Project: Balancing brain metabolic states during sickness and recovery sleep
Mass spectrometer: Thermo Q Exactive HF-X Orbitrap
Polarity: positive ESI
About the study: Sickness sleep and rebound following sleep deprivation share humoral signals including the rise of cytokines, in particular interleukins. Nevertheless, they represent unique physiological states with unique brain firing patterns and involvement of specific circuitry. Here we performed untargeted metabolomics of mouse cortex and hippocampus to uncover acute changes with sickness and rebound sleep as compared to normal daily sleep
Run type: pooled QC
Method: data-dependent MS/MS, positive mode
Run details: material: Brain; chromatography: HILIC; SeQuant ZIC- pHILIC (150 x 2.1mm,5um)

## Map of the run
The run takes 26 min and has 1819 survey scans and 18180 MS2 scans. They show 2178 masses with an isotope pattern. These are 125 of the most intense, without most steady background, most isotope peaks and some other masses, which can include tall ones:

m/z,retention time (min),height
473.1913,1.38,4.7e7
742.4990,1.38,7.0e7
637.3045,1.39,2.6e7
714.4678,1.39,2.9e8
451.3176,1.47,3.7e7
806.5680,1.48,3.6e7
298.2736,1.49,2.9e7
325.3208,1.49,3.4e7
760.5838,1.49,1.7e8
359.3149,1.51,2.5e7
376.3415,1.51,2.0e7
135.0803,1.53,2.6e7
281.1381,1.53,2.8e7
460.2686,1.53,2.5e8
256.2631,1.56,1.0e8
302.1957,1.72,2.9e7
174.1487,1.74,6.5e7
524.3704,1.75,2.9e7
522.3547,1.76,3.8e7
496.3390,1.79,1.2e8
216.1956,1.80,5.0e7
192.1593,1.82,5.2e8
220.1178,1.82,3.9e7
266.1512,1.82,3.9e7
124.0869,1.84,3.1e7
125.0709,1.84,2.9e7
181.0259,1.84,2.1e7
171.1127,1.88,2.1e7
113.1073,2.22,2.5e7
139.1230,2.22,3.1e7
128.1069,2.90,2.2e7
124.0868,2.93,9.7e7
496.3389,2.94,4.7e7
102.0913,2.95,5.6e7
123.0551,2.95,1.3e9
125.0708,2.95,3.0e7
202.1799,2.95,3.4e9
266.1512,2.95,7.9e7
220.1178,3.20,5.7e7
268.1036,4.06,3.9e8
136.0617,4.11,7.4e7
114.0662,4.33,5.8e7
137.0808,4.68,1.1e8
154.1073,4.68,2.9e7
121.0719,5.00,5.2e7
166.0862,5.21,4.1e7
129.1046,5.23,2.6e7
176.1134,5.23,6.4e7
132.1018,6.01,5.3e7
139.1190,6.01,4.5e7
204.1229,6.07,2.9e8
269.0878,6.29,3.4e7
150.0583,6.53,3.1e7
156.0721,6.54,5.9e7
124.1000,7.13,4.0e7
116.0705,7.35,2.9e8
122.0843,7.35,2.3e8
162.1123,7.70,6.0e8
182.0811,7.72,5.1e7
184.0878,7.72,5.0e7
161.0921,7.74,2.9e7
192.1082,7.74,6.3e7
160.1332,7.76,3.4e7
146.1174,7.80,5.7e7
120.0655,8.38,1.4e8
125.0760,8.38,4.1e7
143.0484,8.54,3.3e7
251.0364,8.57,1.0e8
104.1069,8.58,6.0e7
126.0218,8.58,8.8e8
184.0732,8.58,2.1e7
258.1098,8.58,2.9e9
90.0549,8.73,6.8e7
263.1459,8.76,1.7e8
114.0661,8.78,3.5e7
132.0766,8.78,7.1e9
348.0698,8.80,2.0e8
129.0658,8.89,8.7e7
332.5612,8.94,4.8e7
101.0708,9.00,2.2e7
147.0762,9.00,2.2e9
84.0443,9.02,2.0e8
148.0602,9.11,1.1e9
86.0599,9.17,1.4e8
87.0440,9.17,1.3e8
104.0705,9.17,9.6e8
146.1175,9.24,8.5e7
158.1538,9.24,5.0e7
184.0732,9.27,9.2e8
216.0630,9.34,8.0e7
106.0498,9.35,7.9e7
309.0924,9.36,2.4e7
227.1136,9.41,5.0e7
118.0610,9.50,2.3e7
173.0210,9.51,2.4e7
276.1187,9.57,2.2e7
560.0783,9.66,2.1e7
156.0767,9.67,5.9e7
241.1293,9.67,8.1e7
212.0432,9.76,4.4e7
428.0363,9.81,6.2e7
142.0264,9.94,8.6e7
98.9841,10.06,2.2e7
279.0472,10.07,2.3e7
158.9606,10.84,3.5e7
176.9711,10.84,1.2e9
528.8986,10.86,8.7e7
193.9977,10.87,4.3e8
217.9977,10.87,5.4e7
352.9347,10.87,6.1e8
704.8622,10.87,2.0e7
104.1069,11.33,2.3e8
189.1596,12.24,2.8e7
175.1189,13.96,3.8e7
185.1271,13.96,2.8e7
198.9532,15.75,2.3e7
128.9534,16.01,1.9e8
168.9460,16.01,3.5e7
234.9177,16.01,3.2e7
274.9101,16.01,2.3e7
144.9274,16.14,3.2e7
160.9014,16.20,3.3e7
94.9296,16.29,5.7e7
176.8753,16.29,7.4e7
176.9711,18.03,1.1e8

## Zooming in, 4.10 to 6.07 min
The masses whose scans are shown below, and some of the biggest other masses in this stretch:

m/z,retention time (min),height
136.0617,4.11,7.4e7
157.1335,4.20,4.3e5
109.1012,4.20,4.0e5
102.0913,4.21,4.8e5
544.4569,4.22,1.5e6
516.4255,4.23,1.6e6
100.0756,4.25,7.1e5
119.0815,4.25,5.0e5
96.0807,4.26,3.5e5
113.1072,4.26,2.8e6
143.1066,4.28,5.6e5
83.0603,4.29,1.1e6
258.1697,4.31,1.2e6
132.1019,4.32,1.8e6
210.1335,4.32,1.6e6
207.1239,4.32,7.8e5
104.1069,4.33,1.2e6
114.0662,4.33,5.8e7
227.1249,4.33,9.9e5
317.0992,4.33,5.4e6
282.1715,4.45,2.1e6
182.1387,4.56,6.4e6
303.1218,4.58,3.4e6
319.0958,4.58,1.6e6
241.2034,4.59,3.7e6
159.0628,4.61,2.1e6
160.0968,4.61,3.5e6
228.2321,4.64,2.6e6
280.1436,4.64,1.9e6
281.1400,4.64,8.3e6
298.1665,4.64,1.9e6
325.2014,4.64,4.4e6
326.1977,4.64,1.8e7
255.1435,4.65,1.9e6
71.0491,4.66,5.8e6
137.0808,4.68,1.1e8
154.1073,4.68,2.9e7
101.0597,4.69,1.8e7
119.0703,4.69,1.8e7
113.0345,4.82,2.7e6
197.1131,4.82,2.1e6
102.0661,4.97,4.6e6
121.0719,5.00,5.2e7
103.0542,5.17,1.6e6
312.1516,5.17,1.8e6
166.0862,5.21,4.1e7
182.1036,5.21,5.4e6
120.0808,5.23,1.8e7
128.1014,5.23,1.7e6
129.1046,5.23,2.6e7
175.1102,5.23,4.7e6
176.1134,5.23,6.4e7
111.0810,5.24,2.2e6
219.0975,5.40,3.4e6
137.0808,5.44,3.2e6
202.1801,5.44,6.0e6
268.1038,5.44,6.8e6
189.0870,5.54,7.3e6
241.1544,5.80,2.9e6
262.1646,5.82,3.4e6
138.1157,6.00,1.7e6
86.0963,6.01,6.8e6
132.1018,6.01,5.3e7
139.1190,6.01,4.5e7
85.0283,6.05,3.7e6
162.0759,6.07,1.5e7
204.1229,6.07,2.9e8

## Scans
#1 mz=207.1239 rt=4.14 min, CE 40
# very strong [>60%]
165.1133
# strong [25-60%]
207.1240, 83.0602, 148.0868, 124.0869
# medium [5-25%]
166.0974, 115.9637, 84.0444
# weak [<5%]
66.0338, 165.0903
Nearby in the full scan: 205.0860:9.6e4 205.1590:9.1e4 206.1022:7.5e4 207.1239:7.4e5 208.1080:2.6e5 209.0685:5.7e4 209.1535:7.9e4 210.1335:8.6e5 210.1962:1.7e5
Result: Composition C10H15N4O+; not identified further. Estimated probability 0.95.
Peak assignments:
  207.1240 precursor
  166.0974 C8H12N3O+ (loss of C2H3N)
  165.1133 C8H13N4+ (loss of C2H2O)
  148.0868 C8H10N3+ (loss of C2H5NO)
  124.0869 C6H10N3+ (loss of C4H5NO)
  84.0444 C4H6NO+ (loss of C6H9N3)
  83.0602 C4H7N2+ (loss of C6H8N2O)

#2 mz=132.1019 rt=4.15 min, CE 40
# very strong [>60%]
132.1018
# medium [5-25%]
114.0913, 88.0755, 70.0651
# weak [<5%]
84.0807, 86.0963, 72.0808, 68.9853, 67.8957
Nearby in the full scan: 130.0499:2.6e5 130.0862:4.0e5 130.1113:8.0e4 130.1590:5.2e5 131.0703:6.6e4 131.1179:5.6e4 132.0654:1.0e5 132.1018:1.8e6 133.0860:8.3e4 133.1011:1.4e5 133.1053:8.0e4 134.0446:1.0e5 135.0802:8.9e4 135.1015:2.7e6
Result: Formula C6H13NO2, ion [M+H]+. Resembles 4-(2-Hydroxyethyl)morpholine (OCCN1CCOCC1) but not peak for peak; possibly an isomer.
Peak assignments:
  132.1018 precursor
  114.0913 C6H12NO+ (loss of H2O)
  88.0755 C4H10NO+ (loss of C2H4O)
  86.0963 C5H12N+ (loss of CH2O2)
  84.0807 C5H10N+ (loss of CH4O2)
  70.0651 C4H8N+ (loss of C2H6O2)

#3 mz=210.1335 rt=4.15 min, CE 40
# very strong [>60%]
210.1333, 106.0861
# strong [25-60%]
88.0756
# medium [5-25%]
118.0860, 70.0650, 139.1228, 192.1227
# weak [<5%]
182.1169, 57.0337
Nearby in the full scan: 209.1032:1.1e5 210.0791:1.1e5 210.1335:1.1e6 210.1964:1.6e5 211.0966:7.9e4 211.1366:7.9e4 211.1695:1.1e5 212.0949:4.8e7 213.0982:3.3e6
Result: Composition C8H20NO5+; not identified further. Estimated probability 1.00. Class: Organonitrogen compounds.
Peak assignments:
  210.1333 precursor
  192.1227 C8H18NO4+ (loss of H2O)
  118.0860 C5H12NO2+ (loss of C3H8O3)
  106.0861 C4H12NO2+ (loss of C4H8O3)
  88.0756 C4H10NO+ (loss of C4H10O4)
  70.0650 C4H8N+
  57.0337 C3H5O+

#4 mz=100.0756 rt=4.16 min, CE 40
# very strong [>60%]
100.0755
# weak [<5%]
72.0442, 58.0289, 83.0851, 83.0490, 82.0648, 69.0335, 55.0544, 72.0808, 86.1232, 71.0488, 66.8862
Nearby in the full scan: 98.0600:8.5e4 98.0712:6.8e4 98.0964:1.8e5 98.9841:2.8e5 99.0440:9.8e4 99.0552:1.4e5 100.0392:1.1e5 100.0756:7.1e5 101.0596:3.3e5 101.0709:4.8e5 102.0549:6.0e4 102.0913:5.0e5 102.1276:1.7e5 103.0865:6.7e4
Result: Likely formula C5H9NO ([M+H]+, ion C5H10NO+). Estimated probability 0.85.
Peak assignments:
  100.0755 precursor
  83.0490 C5H7O+ (loss of NH3)
  82.0648 C5H8N+ (loss of H2O)
  72.0808 C4H10N+ (loss of CO)
  72.0442 C3H6NO+ (loss of C2H4)
  71.0488 C4H7O+ (loss of CH3N)
  69.0335 C4H5O+ (loss of CH5N)
  58.0289 C2H4NO+ (loss of C3H6)
  55.0544 C4H7+ (loss of CH3NO)

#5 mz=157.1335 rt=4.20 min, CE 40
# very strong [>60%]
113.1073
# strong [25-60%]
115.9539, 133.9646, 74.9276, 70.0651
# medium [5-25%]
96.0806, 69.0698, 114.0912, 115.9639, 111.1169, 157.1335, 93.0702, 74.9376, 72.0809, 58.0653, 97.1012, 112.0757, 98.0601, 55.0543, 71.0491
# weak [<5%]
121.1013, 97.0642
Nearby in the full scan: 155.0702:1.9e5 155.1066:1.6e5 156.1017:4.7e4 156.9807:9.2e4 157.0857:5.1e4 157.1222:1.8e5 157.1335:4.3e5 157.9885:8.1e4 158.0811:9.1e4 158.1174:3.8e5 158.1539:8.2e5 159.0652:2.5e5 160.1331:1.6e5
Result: Composition C8H17N2O+; not identified further. Estimated probability 0.95.
Peak assignments:
  157.1335 precursor
  114.0912 C6H12NO+ (loss of C2H5N)
  113.1073 C6H13N2+ (loss of C2H4O)
  112.0757 C6H10NO+ (loss of C2H7N)
  98.0601 C5H8NO+ (loss of C3H9N)
  97.1012 C7H13+ (loss of CH4N2O)
  97.0642 C6H9O+ (loss of C2H8N2)
  96.0806 C6H10N+ (loss of C2H7NO)
  93.0702 C7H9+
  72.0809 C4H10N+ (loss of C4H7NO)
  71.0491 C4H7O+ (loss of C4H10N2)
  70.0651 C4H8N+ (loss of C4H9NO)
  69.0698 C5H9+ (loss of C3H8N2O)
  58.0653 C3H8N+ (loss of C5H9NO)
  55.0543 C4H7+ (loss of C4H10N2O)

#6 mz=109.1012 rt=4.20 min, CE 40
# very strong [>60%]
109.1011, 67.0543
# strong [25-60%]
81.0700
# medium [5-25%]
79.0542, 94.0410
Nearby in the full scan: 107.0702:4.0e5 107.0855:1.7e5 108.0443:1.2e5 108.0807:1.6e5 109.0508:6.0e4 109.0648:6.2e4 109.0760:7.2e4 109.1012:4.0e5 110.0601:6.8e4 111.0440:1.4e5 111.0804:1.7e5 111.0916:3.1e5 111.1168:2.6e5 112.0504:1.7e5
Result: Composition C8H13+; not identified further. May be an in-source fragment. Estimated probability 1.00.
Peak assignments:
  109.1011 precursor
  81.0700 C6H9+ (loss of C2H4)
  79.0542 C6H7+ (loss of C2H6)
  67.0543 C5H7+ (loss of C3H6)

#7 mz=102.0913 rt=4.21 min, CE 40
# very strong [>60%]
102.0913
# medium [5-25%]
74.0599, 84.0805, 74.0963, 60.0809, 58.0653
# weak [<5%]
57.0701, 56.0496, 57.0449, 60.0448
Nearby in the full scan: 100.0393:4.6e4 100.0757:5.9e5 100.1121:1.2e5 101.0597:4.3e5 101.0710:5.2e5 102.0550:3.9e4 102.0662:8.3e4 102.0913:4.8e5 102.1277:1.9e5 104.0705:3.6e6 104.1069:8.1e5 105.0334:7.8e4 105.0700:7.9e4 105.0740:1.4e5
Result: Composition C5H12NO+; not identified further. Estimated probability 1.00. Class: Carboxylic acids and derivatives.
Peak assignments:
  102.0913 precursor
  84.0805 C5H10N+ (loss of H2O)
  74.0963 C4H12N+ (loss of CO)
  74.0599 C3H8NO+ (loss of C2H4)
  60.0809 C3H10N+ (loss of C2H2O)
  60.0448 C2H6NO+ (loss of C3H6)
  58.0653 C3H8N+ (loss of C2H4O)
  57.0701 C4H9+ (loss of CH3NO)
  56.0496 C3H6N+ (loss of C2H6O)

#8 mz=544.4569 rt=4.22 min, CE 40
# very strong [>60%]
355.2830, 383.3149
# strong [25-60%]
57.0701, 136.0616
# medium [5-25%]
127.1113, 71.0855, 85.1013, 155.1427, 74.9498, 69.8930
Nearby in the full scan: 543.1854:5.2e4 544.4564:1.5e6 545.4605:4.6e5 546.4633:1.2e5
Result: Likely formula C31H58O6 ([M+NH4]+, ion C31H62NO6+). Estimated probability 0.95. Class: Glycerolipids.
Peak assignments:
  383.3149 C23H43O4+ (loss of C8H19NO2)
  355.2830 C21H39O4+ (loss of C10H23NO2)
  155.1427 C10H19O+
  127.1113 C8H15O+
  85.1013 C6H13+
  71.0855 C5H11+
  57.0701 C4H9+

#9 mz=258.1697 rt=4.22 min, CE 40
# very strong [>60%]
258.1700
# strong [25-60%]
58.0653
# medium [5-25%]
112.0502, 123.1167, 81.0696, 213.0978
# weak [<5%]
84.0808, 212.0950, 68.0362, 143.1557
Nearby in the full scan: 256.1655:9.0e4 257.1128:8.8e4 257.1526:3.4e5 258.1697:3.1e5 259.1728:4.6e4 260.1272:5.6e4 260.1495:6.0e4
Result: Likely formula C13H23NO4 ([M+H]+, ion C13H24NO4+). Estimated probability 0.96.
Peak assignments:
  258.1700 precursor
  123.1167 C9H15+ (loss of C4H9NO4)
  84.0808 C5H10N+ (loss of C8H14O4)
  81.0696 C6H9+ (loss of C7H15NO4)
  58.0653 C3H8N+
Candidates for C13H23NO4 [M+H]+, with the chance of each:
  4-oxo-4-(2,2,6,6-tetramethylpiperidin-4-yl)oxybutanoic acid, CC1(C)CC(OC(=O)CCC(=O)O)CC(C)(C)N1: 39%
  COC(=O)CC(=O)OC1CC(C)(C)NC(C)(C)C1: 7%
  not listed: 54%

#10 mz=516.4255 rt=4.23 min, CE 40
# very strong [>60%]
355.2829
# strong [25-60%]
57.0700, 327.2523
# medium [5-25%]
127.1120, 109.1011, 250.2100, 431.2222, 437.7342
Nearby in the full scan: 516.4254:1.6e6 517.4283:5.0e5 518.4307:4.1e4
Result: Composition C29H58NO6+; not identified further. Estimated probability 1.00. Class: Glycerolipids.
Peak assignments:
  355.2829 C21H39O4+ (loss of C8H19NO2)
  327.2523 C19H35O4+ (loss of C10H23NO2)
  127.1120 C8H15O+
  109.1011 C8H13+
  57.0700 C4H9+

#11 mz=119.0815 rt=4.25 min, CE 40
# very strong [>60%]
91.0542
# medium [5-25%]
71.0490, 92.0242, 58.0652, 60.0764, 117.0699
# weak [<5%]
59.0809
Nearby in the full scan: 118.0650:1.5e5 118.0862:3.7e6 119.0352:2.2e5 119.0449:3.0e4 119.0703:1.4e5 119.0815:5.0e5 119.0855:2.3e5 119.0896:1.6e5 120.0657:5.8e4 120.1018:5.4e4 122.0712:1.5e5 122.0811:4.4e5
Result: Fragments with one fitting formula: 71.0490 C4H7O+, 58.0652 C3H8N+. The spectrum may be mixed.

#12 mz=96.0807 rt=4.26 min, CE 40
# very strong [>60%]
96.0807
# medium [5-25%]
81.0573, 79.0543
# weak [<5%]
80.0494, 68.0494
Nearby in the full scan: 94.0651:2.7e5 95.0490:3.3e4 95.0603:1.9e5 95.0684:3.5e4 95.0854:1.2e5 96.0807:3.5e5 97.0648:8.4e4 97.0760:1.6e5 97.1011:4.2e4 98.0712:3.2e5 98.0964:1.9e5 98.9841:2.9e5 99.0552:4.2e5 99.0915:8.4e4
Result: Likely formula C6H9N ([M+H]+, ion C6H10N+). Estimated probability 0.94.
Peak assignments:
  96.0807 precursor
  80.0494 C5H6N+ (loss of CH4)
  79.0543 C6H7+ (loss of NH3)
  68.0494 C4H6N+ (loss of C2H4)
Candidates for C6H9N [M+H]+, with the chance of each:
  2,5-Dimethyl-1H-pyrrole, Cc1ccc(C)[nH]1: 15%
  2,4-dimethyl-1H-pyrrole, Cc1c[nH]c(C)c1: 6%
  2,3-dimethyl-1H-pyrrole, Cc1cc[nH]c1C: 5%
  3,4-dimethyl-1H-pyrrole, Cc1c[nH]cc1C: 3%
  not listed: 71%

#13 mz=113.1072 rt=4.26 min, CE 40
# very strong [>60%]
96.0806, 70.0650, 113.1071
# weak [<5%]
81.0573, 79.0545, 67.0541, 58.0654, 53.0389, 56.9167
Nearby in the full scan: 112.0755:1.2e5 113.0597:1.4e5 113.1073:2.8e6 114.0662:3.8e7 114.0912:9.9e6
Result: Composition C6H13N2+; not identified further. Estimated probability 1.00.
Peak assignments:
  113.1071 precursor
  96.0806 C6H10N+ (loss of NH3)
  70.0650 C4H8N+ (loss of C2H5N)

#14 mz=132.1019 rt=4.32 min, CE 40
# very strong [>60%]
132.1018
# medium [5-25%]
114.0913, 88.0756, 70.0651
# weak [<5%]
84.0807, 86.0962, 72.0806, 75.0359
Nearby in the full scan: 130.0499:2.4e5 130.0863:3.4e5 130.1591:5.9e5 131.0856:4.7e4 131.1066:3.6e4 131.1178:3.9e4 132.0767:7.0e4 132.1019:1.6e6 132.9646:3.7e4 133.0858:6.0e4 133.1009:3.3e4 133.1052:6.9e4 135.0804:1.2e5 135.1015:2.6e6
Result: [M+H]+ of C6H13NO2. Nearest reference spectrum 4-(2-Hydroxyethyl)morpholine, OCCN1CCOCC1; the fit is partial, so an isomer is as likely.
Peak assignments:
  132.1018 precursor
  114.0913 C6H12NO+ (loss of H2O)
  88.0756 C4H10NO+ (loss of C2H4O)
  86.0962 C5H12N+ (loss of CH2O2)
  84.0807 C5H10N+ (loss of CH4O2)
  70.0651 C4H8N+ (loss of C2H6O2)

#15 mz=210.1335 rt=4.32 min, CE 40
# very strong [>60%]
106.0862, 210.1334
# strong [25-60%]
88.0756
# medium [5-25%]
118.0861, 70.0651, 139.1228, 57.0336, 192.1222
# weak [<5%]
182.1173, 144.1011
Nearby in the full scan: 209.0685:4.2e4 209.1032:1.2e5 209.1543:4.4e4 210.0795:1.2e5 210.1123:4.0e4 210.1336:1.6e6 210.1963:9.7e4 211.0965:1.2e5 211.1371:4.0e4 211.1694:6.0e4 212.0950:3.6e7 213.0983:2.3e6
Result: [M+H]+ of C8H19NO5; probably bis-tris, OCCN(CCO)C(CO)(CO)CO or a near isomer. Estimated probability 0.81. Class: Organonitrogen compounds.
Peak assignments:
  210.1334 precursor
  192.1222 C8H18NO4+ (loss of H2O)
  118.0861 C5H12NO2+ (loss of C3H8O3)
  106.0862 C4H12NO2+ (loss of C4H8O3)
  88.0756 C4H10NO+ (loss of C4H10O4)
  70.0651 C4H8N+
  57.0336 C3H5O+
Candidates for C8H19NO5 [M+H]+, with the chance of each:
  bis-tris, OCCN(CCO)C(CO)(CO)CO: 44%
  not listed: 56%

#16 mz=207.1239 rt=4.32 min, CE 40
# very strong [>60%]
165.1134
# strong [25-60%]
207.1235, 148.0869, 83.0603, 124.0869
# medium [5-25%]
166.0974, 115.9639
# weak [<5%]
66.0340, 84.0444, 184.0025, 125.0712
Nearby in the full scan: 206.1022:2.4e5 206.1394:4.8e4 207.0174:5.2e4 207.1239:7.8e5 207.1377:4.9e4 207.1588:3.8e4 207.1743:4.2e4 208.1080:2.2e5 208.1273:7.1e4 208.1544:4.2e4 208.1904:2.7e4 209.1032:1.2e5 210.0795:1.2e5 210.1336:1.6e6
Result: Composition C10H15N4O+; not identified further. Estimated probability 0.95.
Peak assignments:
  207.1235 precursor
  166.0974 C8H12N3O+ (loss of C2H3N)
  165.1134 C8H13N4+ (loss of C2H2O)
  148.0869 C8H10N3+ (loss of C2H5NO)
  124.0869 C6H10N3+ (loss of C4H5NO)
  84.0444 C4H6NO+ (loss of C6H9N3)
  83.0603 C4H7N2+ (loss of C6H8N2O)
  66.0340 C4H4N+ (loss of C6H11N3O)

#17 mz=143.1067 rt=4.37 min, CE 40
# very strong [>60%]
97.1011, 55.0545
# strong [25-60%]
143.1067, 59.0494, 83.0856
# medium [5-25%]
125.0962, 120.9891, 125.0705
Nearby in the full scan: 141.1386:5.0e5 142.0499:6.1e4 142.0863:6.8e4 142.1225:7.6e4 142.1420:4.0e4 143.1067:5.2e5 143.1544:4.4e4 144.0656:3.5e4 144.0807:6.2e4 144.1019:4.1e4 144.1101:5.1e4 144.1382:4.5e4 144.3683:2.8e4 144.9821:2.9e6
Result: Likely formula C8H14O2 ([M+H]+, ion C8H15O2+). Estimated probability 0.71.
Peak assignments:
  143.1067 precursor
  125.0962 C8H13O+ (loss of H2O)
  97.1011 C7H13+ (loss of CH2O2)
  83.0856 C6H11+ (loss of C2H4O2)
  59.0494 C3H7O+ (loss of C5H8O)
  55.0545 C4H7+ (loss of C4H8O2)

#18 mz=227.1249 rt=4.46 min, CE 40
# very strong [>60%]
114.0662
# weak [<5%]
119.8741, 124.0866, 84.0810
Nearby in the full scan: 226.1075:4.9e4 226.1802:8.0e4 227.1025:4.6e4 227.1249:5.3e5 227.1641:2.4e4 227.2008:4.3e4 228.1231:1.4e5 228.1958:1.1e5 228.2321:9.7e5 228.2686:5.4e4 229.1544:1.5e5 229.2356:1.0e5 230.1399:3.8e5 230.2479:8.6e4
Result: Composition C8H15N6O2+; not identified further. A better scan would help confirm this. Estimated probability 0.97.
Peak assignments:
  114.0662 C4H8N3O+ (loss of C4H7N3O)

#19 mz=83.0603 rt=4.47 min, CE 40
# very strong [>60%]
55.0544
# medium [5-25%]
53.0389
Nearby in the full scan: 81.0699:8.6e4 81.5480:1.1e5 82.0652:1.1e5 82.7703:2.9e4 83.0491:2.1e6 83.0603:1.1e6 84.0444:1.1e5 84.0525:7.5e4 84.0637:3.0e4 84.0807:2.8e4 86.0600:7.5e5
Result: Likely formula C4H6N2 ([M+H]+, ion C4H7N2+). The spectrum may be mixed.

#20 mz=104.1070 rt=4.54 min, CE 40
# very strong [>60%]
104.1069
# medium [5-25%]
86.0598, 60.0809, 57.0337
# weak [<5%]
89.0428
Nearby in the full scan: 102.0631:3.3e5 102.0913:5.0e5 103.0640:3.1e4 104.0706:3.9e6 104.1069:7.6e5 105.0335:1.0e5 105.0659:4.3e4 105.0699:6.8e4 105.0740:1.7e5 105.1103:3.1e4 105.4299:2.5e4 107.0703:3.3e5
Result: Composition C5H14NO+; not identified further. May be an in-source fragment. The spectrum may be mixed.

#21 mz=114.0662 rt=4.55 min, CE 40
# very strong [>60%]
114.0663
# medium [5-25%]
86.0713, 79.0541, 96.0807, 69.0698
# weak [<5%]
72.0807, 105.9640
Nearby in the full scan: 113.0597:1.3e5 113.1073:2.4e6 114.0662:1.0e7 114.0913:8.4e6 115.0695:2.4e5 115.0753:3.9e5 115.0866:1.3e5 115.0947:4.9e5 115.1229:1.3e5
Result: Composition C4H8N3O+; not identified further. A better scan would help confirm this.

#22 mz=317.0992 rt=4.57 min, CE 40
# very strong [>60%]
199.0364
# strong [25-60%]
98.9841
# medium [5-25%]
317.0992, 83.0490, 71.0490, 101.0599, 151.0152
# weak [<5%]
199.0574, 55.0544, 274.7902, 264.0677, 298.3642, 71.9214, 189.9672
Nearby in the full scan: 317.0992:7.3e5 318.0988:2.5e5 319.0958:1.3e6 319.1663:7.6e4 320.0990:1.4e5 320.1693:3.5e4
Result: Likely formula C10H21O9P ([M+H]+, ion C10H22O9P+). Estimated probability 0.84. Class: Organic phosphoric acids and derivatives.
Peak assignments:
  317.0992 precursor
  199.0364 C5H12O6P+ (loss of C5H10O3)
  151.0152 C4H8O4P+ (loss of C6H14O5)
  101.0599 C5H9O2+
  98.9841 H4O4P+
  83.0490 C5H7O+
  71.0490 C4H7O+
Candidates, with the chance of each:
  O=P(O)(OCC(CO)(CO)CO)OCC1(CO)COC1 as [M+H]+ (in silico): 5%
  O=P1(OCC(CO)(CO)CO)OCC(CO)(CO)CO1 as [M+H]+ (in silico): 4%
  O=P(O)(OCC(CO)(CO)CO)OCC(CO)(CO)CO as [M+H-H2O]+: 4%
  not listed: 87%

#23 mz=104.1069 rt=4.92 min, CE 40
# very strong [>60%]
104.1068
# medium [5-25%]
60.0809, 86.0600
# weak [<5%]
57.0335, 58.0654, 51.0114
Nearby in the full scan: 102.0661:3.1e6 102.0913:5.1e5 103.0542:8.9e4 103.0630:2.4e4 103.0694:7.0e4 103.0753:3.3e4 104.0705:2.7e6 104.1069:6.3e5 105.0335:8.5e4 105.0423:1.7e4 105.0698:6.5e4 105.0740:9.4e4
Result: Composition C5H14NO+; not identified further. May be an in-source fragment. Estimated probability 1.00.
Peak assignments:
  104.1068 precursor
  60.0809 C3H10N+ (loss of C2H4O)
  58.0654 C3H8N+ (loss of C2H6O)
  57.0335 C3H5O+

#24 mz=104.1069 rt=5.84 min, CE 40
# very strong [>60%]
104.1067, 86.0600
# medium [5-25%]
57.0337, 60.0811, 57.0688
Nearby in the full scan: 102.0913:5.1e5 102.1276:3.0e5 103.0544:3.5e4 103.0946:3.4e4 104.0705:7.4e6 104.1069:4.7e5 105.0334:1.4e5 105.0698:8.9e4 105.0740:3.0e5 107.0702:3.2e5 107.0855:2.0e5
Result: Ion formula probably C5H14NO+. May be an in-source fragment. The spectrum may be mixed.

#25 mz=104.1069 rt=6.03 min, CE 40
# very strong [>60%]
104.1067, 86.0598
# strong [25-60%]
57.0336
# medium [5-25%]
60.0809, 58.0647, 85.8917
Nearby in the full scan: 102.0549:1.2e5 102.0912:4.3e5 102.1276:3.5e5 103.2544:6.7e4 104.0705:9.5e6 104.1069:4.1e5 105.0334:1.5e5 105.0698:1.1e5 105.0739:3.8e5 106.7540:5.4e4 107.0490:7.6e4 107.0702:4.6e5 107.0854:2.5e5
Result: Composition C5H14NO+; not identified further. May be an in-source fragment. The spectrum may be mixed.

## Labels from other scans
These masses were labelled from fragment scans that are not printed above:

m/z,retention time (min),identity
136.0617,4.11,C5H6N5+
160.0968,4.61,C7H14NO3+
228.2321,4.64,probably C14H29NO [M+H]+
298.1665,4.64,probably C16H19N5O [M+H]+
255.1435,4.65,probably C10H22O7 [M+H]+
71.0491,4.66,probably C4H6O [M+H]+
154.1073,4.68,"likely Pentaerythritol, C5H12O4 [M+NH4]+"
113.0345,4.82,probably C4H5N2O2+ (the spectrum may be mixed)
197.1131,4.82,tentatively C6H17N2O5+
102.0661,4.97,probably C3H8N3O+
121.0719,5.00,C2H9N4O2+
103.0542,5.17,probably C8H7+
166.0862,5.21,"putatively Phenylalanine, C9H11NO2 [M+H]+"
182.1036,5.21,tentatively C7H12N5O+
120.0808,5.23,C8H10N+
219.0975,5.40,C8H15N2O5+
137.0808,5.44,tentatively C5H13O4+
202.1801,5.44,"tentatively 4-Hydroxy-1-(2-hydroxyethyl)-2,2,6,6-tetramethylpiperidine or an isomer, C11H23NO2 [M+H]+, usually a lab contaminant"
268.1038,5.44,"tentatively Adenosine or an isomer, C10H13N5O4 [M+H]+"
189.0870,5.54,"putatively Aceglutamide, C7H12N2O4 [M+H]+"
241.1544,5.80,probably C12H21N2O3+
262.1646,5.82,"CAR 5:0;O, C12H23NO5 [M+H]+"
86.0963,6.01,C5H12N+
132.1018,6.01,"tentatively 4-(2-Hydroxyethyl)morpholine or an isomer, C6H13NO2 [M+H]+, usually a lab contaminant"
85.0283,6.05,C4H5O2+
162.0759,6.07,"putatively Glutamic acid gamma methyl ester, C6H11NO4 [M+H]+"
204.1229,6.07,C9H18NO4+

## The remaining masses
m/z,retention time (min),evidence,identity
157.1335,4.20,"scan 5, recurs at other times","C8H17N2O+ (perhaps background, or a peak's tail)"
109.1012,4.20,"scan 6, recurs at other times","C8H13+ (perhaps background, or a peak's tail)"
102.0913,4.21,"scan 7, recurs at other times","C5H12NO+ (perhaps background, or a peak's tail)"
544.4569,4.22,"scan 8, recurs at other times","probably C31H58O6 [M+NH4]+ (perhaps background, or a peak's tail)"
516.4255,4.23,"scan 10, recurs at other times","C29H58NO6+ (perhaps background, or a peak's tail)"
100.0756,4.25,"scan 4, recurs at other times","probably C5H9NO [M+H]+ (perhaps background, or a peak's tail)"
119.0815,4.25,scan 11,unknown
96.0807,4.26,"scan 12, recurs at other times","probably C6H9N [M+H]+ (perhaps background, or a peak's tail)"
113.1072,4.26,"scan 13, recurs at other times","C6H13N2+ (perhaps background, or a peak's tail)"
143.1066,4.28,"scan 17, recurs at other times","probably C8H14O2 [M+H]+ (perhaps background, or a peak's tail)"
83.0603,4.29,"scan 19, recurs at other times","probably C4H6N2 [M+H]+ (the spectrum may be mixed) (perhaps background, or a peak's tail)"
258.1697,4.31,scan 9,probably C13H23NO4 [M+H]+
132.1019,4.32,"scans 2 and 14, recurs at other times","tentatively 4-(2-Hydroxyethyl)morpholine or an isomer, C6H13NO2 [M+H]+, usually a lab contaminant (perhaps background, or a peak's tail)"
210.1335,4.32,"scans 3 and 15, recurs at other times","likely bis-tris or an isomer, C8H19NO5 [M+H]+, usually a lab contaminant (perhaps background, or a peak's tail)"
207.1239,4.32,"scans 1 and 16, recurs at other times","C10H15N4O+ (perhaps background, or a peak's tail)"
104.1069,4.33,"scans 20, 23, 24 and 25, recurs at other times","probably C5H14NO+ (the spectrum may be mixed) (perhaps background, or a peak's tail)"
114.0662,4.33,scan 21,probably C4H8N3O+
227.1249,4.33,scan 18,probably C8H15N6O2+
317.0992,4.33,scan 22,probably C10H21O9P [M+H]+
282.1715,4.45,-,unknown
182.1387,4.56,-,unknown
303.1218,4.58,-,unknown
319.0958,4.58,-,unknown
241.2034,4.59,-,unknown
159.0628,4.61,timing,probably [M+Na]+ of the molecule that gives 154.1073 (likely Pentaerythritol)
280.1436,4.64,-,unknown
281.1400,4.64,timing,probably [M+H-NH3]+ of the molecule that gives 298.1665 (C16H19N5O)
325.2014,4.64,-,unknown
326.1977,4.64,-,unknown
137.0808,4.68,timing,probably [M+H]+ of the molecule that gives 154.1073 (likely Pentaerythritol)
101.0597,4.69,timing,probably [M+H-2H2O]+ of the molecule that gives 154.1073 (likely Pentaerythritol)
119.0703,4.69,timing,probably [M+H-H2O]+ of the molecule that gives 154.1073 (likely Pentaerythritol)
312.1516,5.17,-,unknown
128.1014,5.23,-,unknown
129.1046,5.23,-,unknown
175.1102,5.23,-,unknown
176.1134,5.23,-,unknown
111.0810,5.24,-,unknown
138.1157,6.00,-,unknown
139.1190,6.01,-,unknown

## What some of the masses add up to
- At 4.64 min, 2 masses probably come from one molecule, C16H19N5O: 298.1665 [M+H]+ and 281.1400 [M+H-NH3]+.
- At 4.68 min, 5 masses probably come from one molecule, likely Pentaerythritol (C5H12O4): 154.1073 [M+NH4]+, 137.0808 [M+H]+, 159.0628 [M+Na]+, 119.0703 [M+H-H2O]+ and 101.0597 [M+H-2H2O]+.